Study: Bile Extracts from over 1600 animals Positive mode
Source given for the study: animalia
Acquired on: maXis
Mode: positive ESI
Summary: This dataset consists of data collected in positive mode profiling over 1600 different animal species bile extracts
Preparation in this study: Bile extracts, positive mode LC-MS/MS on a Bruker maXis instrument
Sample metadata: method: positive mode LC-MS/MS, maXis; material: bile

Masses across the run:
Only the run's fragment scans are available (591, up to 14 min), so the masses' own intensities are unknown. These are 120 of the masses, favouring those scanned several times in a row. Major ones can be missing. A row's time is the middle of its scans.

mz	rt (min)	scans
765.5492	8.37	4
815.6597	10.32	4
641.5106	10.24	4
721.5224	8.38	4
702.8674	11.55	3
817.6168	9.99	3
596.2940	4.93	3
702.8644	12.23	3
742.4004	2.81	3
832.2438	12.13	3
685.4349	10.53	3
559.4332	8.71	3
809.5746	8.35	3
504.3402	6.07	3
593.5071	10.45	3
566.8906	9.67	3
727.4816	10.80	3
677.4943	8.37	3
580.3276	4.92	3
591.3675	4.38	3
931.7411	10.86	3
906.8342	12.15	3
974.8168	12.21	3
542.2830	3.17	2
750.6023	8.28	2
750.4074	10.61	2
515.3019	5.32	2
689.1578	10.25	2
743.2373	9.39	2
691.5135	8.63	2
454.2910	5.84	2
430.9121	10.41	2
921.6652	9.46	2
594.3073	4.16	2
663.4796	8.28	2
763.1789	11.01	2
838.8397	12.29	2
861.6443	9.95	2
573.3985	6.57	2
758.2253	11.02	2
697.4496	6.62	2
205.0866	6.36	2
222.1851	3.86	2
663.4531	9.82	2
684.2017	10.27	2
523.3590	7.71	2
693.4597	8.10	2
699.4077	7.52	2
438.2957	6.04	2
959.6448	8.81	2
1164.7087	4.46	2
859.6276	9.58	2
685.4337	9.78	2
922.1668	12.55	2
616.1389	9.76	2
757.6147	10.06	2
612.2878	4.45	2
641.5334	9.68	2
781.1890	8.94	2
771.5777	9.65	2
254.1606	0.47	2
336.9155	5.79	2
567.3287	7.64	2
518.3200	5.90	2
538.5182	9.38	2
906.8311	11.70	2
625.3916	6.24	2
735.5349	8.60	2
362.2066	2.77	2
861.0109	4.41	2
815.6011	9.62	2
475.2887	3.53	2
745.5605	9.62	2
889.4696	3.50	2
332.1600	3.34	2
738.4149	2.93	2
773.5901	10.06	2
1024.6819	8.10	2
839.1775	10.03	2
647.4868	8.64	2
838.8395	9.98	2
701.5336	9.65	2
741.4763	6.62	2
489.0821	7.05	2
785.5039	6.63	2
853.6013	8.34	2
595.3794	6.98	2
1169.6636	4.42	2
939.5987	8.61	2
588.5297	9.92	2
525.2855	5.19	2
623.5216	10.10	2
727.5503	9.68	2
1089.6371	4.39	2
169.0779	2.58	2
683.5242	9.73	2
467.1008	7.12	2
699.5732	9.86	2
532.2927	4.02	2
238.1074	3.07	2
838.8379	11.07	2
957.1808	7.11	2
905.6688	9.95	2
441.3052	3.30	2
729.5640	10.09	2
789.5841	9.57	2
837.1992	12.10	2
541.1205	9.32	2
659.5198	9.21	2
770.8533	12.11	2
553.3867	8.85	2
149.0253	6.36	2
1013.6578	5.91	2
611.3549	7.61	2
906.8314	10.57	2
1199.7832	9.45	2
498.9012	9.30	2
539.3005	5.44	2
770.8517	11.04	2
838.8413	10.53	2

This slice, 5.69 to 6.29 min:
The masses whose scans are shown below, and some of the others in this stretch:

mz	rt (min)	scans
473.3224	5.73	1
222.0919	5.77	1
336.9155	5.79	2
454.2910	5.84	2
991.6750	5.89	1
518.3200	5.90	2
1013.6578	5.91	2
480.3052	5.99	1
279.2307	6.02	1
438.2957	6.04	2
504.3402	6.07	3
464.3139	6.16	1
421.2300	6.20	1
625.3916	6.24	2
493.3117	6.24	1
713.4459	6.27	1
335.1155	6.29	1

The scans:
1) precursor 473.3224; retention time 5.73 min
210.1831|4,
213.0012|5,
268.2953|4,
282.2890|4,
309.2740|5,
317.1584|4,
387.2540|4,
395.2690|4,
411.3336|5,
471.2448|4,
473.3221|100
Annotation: Ion formula probably C27H46NaO5+. A better scan would help confirm this.

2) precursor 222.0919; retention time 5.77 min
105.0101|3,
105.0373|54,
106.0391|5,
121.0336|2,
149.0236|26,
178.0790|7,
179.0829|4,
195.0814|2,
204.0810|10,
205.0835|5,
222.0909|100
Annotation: Composition C15H12NO+; not identified further. A better scan would help confirm this.

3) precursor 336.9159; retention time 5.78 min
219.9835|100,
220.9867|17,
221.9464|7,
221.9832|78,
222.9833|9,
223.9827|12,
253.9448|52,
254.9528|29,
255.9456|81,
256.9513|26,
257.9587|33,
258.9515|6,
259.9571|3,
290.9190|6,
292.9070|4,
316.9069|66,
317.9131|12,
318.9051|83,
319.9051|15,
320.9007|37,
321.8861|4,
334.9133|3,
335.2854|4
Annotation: Reads as inorganic or metal-containing ion. A better scan would help confirm this.

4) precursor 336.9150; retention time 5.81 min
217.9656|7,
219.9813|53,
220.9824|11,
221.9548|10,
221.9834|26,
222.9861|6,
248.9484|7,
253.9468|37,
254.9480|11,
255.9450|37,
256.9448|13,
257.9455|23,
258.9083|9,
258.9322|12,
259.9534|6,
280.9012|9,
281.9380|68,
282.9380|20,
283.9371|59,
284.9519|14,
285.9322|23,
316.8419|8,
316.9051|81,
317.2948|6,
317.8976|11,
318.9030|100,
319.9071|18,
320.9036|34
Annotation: Reads as inorganic or metal-containing ion.

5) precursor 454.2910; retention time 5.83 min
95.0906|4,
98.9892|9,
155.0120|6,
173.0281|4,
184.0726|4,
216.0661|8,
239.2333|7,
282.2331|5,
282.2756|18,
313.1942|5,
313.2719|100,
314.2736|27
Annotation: LPE 16:0, C21H44NO7P, [M+H]+; lysophosphatidylethanolamine by its class-specific fragments.
Peaks:
- m/z 313.2719 C19H37O3+

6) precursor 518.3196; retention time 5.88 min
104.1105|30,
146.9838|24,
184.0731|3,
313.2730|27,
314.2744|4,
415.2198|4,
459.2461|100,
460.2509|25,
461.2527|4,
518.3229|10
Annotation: Lipid LPC 16:0 (C24H50NO7P, [M+Na]+); chains and positions are not fixed.
Peaks:
- m/z 146.9838 C4H4O4P+
- m/z 313.2730 C19H37O3+
- m/z 415.2198 C19H37NaO6P+
- m/z 459.2461 C21H41NaO7P+
- m/z 518.3229 C24H50NNaO7P+ (precursor)

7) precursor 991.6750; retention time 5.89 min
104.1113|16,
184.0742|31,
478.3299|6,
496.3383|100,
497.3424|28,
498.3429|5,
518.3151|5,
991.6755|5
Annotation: Comes out with scan 6, and together they fit one molecule, C24H50NO7P, as [M+Na]+ there and [2M+H]+ here. The ion is then C48H101N2O14P2+.

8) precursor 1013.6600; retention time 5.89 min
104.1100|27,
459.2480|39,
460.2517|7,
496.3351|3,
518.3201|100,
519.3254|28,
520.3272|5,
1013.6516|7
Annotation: Comes out with scan 6, and the two masses fit one molecule, C24H50NO7P, as [M+Na]+ there and [2M+Na]+ here. The ion is then C48H100N2NaO14P2+.

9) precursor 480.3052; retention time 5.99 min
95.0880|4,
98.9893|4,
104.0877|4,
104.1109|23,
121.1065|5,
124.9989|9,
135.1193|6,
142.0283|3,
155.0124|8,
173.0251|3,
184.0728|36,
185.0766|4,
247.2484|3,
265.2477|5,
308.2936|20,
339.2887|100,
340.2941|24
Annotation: Composition C23H47NO7P+; not identified further.
Peaks:
- m/z 124.9989 C2H6O4P+
- m/z 184.0728 C5H15NO4P+
- m/z 308.2936 C20H38NO+
- m/z 339.2887 C21H39O3+

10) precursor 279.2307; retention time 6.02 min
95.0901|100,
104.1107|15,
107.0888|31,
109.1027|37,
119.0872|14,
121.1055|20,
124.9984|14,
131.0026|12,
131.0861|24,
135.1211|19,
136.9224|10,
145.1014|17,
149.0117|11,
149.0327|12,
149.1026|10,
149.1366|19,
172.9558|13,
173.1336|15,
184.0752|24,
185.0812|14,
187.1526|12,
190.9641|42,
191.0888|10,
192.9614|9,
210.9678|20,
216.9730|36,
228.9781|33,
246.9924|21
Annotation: Ion formula probably C18H31O2+. Some main peaks are unassigned, so the spectrum may be mixed.

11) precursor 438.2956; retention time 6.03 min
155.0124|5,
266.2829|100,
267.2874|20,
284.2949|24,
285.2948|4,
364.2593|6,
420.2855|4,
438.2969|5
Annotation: [M+H]+ of C21H44NO6P. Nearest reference: LPE O-16:1; the fit is partial.
Peaks:
- m/z 266.2829 C18H36N+
- m/z 284.2949 C18H38NO+
- m/z 364.2593 C18H39NO4P+
- m/z 420.2855 C21H43NO5P+
- m/z 438.2969 C21H45NO6P+ (precursor)

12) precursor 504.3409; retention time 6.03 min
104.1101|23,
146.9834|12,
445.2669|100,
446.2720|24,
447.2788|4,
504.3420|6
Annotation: A weak lead: LPC O-16:0, C24H52NO6P, [M+Na]+.
Peaks:
- m/z 146.9834 C4H4O4P+
- m/z 445.2669 C21H43NaO6P+
- m/z 504.3420 C24H52NNaO6P+ (precursor)

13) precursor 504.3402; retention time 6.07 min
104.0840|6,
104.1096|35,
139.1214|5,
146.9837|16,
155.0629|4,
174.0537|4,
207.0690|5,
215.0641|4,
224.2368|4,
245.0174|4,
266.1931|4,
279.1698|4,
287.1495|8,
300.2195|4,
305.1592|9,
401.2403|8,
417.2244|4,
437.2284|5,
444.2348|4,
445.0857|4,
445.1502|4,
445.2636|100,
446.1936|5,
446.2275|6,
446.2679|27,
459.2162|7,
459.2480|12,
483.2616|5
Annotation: Ion formula probably C24H52NNaO6P+. A better scan would help confirm this. Some main peaks are unassigned, so the spectrum may be mixed.

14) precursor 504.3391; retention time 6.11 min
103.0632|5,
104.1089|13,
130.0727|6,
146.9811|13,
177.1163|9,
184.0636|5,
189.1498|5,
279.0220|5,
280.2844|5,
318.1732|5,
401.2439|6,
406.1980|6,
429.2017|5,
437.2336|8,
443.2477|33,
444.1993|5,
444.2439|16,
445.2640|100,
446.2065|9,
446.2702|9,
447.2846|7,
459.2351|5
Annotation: Ion formula probably C24H52NNaO6P+. A better scan would help confirm this. Some main peaks are unassigned, so the spectrum may be mixed.

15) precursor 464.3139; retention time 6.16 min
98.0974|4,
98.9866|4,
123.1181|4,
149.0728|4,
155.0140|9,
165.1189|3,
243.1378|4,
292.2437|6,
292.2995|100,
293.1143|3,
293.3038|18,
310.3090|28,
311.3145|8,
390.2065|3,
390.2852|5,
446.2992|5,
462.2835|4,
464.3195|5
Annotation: Ion C23H47NO6P+, likely [M+H]+ of C23H46NO6P; structure open. Class: Glycerophospholipids.
Chance of each structure for C23H46NO6P [M+H]+:
- CCCCCC=CCC=CCCCCCCCCNCCOP(=O)(O)OCC(O)CO (in silico): 14%
- none of these: 86%
Peaks:
- m/z 292.2995 C20H38N+
- m/z 310.3090 C20H40NO+
- m/z 446.2992 C23H45NO5P+

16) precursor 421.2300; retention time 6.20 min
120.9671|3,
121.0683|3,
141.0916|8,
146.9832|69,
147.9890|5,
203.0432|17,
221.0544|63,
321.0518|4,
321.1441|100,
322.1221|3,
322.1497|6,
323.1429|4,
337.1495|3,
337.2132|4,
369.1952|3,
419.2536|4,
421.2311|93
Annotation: Ion C18H39NaO7P+, likely [M+Na]+ of C18H39O7P; structure open. Class: Organic phosphoric acids and derivatives.
Chance of each structure for C18H39O7P [M+Na]+:
- Tri(butoxyethyl)phosphate, CCCCOCCOP(=O)(OCCOCCCC)OCCOCCCC: 17%
- none of these: 83%
Peaks:
- m/z 141.0916 C8H13O2+
- m/z 146.9832 C4H4O4P+
- m/z 203.0432 C6H13NaO4P+
- m/z 221.0544 C6H15NaO5P+
- m/z 321.1441 C12H27NaO6P+
- m/z 337.2132 C16H34O5P+
- m/z 421.2311 C18H39NaO7P+ (precursor)

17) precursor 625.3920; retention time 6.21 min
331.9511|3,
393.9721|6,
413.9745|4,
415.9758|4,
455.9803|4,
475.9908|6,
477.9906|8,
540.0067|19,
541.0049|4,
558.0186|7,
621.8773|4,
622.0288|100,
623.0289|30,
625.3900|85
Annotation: Composition C32H58NaO10+; not identified further. This ion alone may not settle the call. Some main peaks are unassigned, so the spectrum may be mixed.

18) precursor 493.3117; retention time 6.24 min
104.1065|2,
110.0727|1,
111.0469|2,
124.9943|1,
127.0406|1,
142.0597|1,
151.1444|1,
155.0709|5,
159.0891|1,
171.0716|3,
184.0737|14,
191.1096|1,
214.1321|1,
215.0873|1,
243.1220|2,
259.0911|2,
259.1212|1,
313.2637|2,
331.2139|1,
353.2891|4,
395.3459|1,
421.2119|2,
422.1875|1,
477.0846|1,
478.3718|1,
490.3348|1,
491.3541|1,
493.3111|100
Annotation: Fragments with one fitting formula: 142.0597 C5H8N3O2+, 104.1065 C5H14NO+. No formula scored well. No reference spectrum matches.

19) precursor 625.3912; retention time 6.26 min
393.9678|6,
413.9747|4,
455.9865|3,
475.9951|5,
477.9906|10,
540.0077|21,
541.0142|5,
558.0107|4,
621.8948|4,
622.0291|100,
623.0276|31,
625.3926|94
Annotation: Composition C32H58NaO10+; not identified further. This ion alone may not settle the call. Some main peaks are unassigned, so the spectrum may be mixed.

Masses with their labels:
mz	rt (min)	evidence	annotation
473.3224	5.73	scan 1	tentatively C27H46NaO5+
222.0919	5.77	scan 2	probably C15H12NO+
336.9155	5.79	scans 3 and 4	probably an inorganic or metal-containing ion
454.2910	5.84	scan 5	LPE 16:0, C21H44NO7P [M+H]+
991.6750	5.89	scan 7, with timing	probably [2M+H]+ of the molecule that gives 518.3200 (LPC 16:0)
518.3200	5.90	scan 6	LPC 16:0, C24H50NO7P [M+Na]+
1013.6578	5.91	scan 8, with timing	probably [2M+Na]+ of the molecule that gives 518.3200 (LPC 16:0)
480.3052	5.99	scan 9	C23H47NO7P+
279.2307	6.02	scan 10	tentatively C18H31O2+ (the spectrum may be mixed)
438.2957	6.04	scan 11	tentatively LPE O-16:1 or an isomer, C21H44NO6P [M+H]+
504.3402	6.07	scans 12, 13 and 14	tentatively LPC O-16:0, C24H52NO6P [M+Na]+
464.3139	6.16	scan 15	probably C23H46NO6P [M+H]+
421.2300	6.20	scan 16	probably C18H39O7P [M+Na]+
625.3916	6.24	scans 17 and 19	probably C32H58NaO10+ (the spectrum may be mixed)
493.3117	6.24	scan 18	not assigned
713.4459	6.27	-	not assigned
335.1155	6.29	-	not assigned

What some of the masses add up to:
- At 5.90 min, 3 masses probably come from one molecule, LPC 16:0 (C24H50NO7P): 518.3200 [M+Na]+, 991.6750 [2M+H]+ and 1013.6578 [2M+Na]+.